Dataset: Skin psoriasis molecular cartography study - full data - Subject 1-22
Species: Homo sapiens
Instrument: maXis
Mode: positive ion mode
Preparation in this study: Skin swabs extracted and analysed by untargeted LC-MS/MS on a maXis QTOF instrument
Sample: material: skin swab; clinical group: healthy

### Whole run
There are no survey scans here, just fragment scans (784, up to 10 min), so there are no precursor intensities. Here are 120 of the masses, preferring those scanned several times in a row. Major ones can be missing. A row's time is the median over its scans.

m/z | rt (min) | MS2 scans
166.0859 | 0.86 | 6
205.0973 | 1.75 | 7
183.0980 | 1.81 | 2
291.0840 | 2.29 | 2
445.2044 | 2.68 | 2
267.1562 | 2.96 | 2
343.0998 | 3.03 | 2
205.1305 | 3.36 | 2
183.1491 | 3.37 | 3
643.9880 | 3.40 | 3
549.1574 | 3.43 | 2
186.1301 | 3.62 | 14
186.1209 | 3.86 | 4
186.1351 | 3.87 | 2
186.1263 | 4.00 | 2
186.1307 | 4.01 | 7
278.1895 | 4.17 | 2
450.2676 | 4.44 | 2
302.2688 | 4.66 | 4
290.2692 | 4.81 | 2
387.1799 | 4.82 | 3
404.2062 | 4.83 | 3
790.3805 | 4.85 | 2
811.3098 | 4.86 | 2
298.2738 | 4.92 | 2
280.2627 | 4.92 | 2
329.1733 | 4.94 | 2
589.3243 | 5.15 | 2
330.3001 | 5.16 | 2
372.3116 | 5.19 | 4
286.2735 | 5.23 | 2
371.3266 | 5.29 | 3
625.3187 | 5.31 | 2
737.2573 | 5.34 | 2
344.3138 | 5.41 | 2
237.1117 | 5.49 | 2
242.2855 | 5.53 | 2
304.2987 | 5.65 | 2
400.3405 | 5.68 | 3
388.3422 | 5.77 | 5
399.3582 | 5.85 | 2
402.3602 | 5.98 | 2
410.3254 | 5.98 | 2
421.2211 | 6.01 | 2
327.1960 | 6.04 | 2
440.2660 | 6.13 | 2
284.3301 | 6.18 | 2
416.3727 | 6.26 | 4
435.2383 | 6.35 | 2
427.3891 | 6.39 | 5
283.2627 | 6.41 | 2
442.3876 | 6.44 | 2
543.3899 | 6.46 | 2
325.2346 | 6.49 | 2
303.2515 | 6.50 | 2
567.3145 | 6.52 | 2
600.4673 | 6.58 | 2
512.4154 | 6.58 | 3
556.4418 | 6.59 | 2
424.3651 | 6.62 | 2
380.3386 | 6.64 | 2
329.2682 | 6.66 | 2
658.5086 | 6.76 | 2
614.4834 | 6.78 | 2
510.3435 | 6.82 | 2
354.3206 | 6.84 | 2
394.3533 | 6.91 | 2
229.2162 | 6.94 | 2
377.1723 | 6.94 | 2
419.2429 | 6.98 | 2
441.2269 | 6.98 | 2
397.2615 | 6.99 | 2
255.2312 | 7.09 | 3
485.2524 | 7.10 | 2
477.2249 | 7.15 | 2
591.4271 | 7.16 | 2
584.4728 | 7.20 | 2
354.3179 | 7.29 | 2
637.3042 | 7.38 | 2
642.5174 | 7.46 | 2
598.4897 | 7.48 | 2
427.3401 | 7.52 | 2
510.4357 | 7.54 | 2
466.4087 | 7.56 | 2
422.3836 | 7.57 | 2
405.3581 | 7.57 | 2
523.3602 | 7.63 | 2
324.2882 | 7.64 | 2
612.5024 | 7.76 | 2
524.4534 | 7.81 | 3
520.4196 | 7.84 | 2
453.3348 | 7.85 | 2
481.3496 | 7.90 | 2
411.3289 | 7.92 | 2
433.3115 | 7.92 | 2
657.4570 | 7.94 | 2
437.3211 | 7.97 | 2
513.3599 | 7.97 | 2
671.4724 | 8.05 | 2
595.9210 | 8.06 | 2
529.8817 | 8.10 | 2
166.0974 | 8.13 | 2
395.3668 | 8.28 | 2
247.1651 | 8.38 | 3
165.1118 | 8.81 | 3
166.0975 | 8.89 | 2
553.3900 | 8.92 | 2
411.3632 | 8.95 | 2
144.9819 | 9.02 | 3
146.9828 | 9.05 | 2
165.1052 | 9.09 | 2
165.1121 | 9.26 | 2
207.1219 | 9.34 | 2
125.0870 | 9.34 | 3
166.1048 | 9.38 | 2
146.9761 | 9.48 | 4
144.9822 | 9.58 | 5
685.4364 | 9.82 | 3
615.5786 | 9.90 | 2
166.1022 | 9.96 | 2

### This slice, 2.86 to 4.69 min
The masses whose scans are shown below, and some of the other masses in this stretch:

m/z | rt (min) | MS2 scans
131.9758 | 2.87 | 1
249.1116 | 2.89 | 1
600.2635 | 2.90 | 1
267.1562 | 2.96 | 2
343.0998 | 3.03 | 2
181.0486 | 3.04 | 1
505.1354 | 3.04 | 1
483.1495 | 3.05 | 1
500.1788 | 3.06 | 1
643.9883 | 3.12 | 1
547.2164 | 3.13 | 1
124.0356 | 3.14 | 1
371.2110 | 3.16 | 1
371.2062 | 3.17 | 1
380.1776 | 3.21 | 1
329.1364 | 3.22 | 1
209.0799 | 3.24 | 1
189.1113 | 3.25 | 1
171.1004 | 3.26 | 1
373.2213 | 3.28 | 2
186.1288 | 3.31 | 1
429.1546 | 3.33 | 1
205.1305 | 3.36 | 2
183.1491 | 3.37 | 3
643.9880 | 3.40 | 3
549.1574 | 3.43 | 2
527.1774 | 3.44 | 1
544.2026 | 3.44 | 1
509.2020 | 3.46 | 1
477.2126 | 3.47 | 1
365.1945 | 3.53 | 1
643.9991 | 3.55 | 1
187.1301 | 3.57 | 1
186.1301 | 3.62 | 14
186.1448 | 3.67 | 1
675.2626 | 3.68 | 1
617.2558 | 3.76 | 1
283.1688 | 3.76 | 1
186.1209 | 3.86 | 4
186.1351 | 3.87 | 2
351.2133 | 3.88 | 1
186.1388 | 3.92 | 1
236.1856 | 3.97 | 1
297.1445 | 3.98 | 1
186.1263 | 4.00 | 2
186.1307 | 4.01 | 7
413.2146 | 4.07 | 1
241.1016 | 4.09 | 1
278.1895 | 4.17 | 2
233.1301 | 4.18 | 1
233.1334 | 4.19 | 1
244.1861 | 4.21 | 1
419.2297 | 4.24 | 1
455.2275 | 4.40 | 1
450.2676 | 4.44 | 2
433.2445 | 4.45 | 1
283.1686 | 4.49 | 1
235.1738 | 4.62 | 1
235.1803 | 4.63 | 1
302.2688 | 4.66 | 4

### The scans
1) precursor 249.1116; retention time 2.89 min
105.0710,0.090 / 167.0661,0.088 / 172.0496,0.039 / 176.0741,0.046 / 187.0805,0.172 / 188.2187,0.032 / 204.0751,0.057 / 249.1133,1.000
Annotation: Composition C14H17O4+; not identified further. A better scan would help confirm this.

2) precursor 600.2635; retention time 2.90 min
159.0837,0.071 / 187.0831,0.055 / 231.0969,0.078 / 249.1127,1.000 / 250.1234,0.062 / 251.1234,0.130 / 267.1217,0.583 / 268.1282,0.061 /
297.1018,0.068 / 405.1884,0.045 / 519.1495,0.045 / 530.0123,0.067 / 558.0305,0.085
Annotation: Tentatively Lyoniresinol 9'-glucoside, COc1cc(C2c3c(cc(OC)c(O)c3OC)CC(CO)C2COC2OC(CO)C(O)C(O)C2O)cc(OC)c1O or a related isomer (C28H38O13, [M+NH4]+). Confidence 0.55. Likely class: Lignan glycosides.
Peaks: m/z 249.1127 C14H17O4+; m/z 250.1234 C17H16NO+; m/z 267.1217 C14H19O5+; m/z 405.1884 C22H29O7+

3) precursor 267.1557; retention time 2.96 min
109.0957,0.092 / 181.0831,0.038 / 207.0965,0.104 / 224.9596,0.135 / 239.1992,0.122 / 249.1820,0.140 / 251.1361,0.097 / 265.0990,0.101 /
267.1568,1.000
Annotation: Ion formula probably C13H24NaO4+. A better scan would help confirm this.

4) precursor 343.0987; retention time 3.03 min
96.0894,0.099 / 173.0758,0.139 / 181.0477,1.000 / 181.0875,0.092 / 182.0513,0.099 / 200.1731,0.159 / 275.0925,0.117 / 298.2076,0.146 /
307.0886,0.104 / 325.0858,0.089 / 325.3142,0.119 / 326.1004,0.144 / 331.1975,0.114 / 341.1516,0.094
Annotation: Ion formula probably C13H20NaO9+. A better scan would help confirm this.

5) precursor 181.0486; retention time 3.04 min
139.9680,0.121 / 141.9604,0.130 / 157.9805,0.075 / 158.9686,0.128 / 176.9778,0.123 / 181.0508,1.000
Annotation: Composition C9H9O4+; not identified further. A better scan would help confirm this.

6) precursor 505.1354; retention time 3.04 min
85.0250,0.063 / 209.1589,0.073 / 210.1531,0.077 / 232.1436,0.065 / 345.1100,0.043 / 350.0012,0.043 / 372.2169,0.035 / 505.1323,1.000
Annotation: Ion formula probably C22H26NaO12+. A better scan would help confirm this.

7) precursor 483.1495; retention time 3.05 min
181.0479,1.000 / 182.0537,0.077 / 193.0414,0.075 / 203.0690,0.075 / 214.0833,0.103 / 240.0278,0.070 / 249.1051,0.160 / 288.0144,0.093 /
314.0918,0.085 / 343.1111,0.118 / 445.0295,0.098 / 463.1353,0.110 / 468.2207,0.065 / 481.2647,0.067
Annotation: Ion formula probably C22H27O12+. Another ion of the same compound would help confirm this. Confidence 0.85.
Peaks: m/z 181.0479 C9H9O4+; m/z 203.0690 C12H11O3+; m/z 214.0833 C10H14O5+•

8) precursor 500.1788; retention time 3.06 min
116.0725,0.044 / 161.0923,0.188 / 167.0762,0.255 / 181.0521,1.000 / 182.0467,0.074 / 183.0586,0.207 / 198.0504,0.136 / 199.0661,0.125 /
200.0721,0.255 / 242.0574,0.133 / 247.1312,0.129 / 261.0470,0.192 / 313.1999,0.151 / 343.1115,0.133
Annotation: Ion formula probably C22H30NO12+. A better scan would help confirm this. Confidence 0.88.
Peaks: m/z 181.0521 C12H7NO+•; m/z 242.0574 C14H10O4+•; m/z 247.1312 C15H19O3+

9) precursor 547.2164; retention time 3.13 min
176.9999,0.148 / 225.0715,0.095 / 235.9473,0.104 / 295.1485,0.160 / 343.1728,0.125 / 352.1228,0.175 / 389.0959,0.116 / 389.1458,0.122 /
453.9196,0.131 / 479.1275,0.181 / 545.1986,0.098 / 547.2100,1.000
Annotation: Ion formula probably C26H36NaO11+. Another ion of the same compound would help confirm this.

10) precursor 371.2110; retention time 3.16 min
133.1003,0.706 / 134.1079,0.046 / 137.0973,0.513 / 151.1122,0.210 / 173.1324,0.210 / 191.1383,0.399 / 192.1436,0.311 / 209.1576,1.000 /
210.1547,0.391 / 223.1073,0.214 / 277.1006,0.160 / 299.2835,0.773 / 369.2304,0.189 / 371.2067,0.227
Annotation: Losses from the precursor: C6H10O5 to 209.1576. Small ions: 173.1324 C13H17+, 151.1122 C10H15O+.

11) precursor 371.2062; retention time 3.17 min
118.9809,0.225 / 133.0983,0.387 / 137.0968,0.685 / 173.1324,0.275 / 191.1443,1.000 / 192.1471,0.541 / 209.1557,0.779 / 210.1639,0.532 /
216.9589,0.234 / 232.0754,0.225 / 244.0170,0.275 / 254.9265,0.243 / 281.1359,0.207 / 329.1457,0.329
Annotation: Composition C19H31O7+; not identified further. Some main peaks are unassigned, so the spectrum may be mixed.

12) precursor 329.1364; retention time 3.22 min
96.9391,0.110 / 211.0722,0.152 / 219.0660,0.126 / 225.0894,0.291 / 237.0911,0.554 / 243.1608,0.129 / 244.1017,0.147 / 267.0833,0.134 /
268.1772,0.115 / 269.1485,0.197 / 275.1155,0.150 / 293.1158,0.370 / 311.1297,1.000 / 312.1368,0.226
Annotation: Likely formula C19H20O5 ([M+H]+, ion C19H21O5+). A better scan would help confirm this. Confidence 0.79.
Peaks: m/z 219.0660 C12H11O4+; m/z 225.0894 C15H13O2+; m/z 237.0911 C16H13O2+ (loss of C3H8O3); m/z 293.1158 C19H17O3+ (loss of 2 H2O); m/z 311.1297 C19H19O4+ (loss of H2O); m/z 312.1368 C19H20O4+•

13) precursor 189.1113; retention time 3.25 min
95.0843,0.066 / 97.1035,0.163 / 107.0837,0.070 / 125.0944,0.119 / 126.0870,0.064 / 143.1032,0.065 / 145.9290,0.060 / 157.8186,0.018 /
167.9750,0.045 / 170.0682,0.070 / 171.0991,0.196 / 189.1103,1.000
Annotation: Composition C9H17O4+; not identified further. A better scan would help confirm this.

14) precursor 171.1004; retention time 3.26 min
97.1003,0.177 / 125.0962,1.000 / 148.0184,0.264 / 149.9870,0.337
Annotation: Composition C9H15O3+; not identified further. A better scan would help confirm this. Confidence 0.93.
Peaks: m/z 97.1003 C7H13+ (loss of C2H2O3); m/z 125.0962 C8H13O+ (loss of CH2O2)

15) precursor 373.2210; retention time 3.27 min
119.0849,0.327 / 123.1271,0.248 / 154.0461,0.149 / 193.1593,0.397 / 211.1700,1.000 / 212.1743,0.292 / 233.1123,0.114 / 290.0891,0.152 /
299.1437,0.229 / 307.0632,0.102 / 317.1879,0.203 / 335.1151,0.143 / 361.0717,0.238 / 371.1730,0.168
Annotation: Composition C19H33O7+; not identified further.

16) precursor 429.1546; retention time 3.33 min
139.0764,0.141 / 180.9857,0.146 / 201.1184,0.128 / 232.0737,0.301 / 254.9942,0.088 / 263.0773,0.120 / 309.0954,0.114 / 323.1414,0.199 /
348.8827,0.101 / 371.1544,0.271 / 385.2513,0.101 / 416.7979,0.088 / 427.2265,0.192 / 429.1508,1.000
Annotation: Ion formula probably C21H26NaO8+. A better scan would help confirm this.

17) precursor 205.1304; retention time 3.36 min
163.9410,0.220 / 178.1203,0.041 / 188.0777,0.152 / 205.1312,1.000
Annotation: Composition C10H18N2NaO+; not identified further. Another ion of the same compound would help confirm this.

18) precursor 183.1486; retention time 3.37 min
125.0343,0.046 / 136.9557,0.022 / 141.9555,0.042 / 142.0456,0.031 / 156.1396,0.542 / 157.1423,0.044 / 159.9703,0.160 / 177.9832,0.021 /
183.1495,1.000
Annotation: Composition C10H19N2O+; not identified further. A better scan would help confirm this.

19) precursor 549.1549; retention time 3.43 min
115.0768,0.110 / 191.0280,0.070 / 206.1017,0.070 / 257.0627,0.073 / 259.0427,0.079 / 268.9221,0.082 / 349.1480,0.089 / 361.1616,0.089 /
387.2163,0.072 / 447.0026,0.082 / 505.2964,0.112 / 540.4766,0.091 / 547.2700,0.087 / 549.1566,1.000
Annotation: Ion formula probably C24H30NaO13+. A better scan would help confirm this.

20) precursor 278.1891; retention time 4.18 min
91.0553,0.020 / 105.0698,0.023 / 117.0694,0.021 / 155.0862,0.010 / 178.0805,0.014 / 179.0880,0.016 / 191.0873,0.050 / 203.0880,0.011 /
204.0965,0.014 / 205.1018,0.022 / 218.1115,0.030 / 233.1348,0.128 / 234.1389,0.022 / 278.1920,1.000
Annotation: Composition C20H24N+; not identified further. A better scan would help confirm this.

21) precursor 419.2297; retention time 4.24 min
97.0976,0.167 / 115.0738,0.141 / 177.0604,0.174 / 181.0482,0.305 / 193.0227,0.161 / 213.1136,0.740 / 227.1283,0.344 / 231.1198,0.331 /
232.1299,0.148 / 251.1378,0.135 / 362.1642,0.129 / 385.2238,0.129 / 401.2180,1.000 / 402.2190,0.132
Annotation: Ion formula probably C20H35O9+. A better scan would help confirm this.

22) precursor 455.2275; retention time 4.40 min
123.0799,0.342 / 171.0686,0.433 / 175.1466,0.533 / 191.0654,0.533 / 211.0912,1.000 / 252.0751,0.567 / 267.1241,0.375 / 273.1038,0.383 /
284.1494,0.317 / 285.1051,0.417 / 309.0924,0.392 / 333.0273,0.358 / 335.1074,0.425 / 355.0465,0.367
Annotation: Ion formula probably C21H36NaO9+. Another ion of the same compound would help confirm this.

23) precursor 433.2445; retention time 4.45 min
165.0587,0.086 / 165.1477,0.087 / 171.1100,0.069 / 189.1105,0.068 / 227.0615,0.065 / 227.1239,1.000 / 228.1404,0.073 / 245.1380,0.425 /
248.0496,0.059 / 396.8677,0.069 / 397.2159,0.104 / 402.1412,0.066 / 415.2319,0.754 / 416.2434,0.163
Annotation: Composition C21H37O9+; not identified further. A better scan would help confirm this.

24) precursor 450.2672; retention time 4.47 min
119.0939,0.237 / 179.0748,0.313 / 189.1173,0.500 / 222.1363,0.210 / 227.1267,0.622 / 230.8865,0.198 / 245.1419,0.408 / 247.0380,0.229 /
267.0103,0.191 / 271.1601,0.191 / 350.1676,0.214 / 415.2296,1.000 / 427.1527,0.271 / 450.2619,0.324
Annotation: Composition C21H40NO9+; not identified further. A better scan would help confirm this.

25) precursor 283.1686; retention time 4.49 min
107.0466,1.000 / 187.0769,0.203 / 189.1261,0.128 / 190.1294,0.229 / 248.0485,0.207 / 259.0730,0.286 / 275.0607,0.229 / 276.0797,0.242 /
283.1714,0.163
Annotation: Ion formula probably C19H23O2+. A better scan would help confirm this. Some main peaks are unassigned, so the spectrum may be mixed.

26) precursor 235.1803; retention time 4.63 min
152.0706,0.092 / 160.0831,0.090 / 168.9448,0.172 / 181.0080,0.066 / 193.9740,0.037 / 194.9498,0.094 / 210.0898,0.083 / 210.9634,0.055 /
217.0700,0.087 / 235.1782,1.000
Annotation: Composition C14H23N2O+; not identified further. A better scan would help confirm this.

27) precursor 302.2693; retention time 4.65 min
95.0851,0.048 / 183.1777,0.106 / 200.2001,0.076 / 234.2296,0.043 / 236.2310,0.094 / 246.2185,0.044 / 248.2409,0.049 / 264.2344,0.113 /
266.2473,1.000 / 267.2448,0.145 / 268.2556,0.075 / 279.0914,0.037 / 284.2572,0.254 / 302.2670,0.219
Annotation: Likely formula C17H35NO3 ([M+H]+, ion C17H36NO3+). A better scan would help confirm this. Confidence 0.72.
Peaks: m/z 95.0851 C7H11+; m/z 200.2001 C12H26NO+; m/z 266.2473 C17H32NO+ (loss of 2 H2O); m/z 284.2572 C17H34NO2+ (loss of H2O); m/z 302.2670 C17H36NO3+ (precursor)
Ranked candidates for C17H35NO3 [M+H]+: 2-dodecyl-5-(hydroxymethyl)pyrrolidine-3,4-diol, CCCCCCCCCCCCC1NC(CO)C(O)C1O, p=6%; 2-(hydroxymethyl)-6-undecylpiperidine-3,4-diol, CCCCCCCCCCCC1CC(O)C(O)C(CO)N1, p=4%; none of these, p=90%

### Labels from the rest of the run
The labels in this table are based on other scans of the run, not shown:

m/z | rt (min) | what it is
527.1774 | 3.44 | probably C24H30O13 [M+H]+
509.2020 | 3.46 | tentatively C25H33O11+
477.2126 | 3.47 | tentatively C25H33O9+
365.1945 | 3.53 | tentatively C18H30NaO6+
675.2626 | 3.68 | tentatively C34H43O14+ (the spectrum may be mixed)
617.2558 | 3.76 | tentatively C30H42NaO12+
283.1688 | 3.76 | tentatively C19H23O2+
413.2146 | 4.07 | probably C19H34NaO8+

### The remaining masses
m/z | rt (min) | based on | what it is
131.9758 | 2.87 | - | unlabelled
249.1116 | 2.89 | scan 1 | probably C14H17O4+
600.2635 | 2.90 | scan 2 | tentatively Lyoniresinol 9'-glucoside or an isomer, C28H38O13 [M+NH4]+
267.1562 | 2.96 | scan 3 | tentatively C13H24NaO4+
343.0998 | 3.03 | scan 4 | tentatively C13H20NaO9+
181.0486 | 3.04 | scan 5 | probably C9H9O4+
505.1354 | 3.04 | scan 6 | tentatively C22H26NaO12+
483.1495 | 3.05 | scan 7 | tentatively C22H27O12+
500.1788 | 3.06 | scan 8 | tentatively C22H30NO12+
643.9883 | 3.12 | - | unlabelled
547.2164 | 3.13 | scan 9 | tentatively C26H36NaO11+
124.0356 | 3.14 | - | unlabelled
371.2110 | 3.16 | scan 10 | unlabelled
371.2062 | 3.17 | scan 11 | probably C19H31O7+ (the spectrum may be mixed)
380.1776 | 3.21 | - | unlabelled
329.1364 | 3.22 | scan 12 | probably C19H20O5 [M+H]+
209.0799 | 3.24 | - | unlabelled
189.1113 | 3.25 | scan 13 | probably C9H17O4+
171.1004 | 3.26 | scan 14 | probably C9H15O3+
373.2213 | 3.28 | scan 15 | probably C19H33O7+
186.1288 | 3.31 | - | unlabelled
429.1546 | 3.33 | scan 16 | tentatively C21H26NaO8+
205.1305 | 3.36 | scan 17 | probably C10H18N2NaO+
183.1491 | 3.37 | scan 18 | probably C10H19N2O+
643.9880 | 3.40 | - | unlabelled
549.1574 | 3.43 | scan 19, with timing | probably [M+Na]+ of the molecule that gives 527.1774 (C24H30O13)
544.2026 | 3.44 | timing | probably [M+NH4]+ of the molecule that gives 527.1774 (C24H30O13)
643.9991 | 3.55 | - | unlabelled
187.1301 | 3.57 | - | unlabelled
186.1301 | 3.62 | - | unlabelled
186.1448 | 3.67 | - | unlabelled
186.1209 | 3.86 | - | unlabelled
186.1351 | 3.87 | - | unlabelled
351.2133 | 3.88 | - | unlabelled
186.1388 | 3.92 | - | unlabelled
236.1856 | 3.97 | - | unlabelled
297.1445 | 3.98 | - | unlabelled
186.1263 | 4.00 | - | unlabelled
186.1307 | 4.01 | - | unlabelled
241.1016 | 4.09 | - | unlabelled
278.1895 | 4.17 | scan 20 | probably C20H24N+
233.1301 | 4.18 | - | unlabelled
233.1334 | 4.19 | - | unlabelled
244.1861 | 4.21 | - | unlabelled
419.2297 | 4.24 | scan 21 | tentatively C20H35O9+
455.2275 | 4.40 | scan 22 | tentatively C21H36NaO9+
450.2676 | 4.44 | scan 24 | probably C21H40NO9+
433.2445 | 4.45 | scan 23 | probably C21H37O9+
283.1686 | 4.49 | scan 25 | tentatively C19H23O2+ (the spectrum may be mixed)
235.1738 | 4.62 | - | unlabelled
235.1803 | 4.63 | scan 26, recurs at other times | probably C14H23N2O+ (perhaps background, or a peak's tail)
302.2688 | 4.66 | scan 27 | probably C17H35NO3 [M+H]+

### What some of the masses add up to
- At 3.44 min, 3 masses probably come from one molecule, C24H30O13: 527.1774 [M+H]+, 549.1574 [M+Na]+ and 544.2026 [M+NH4]+.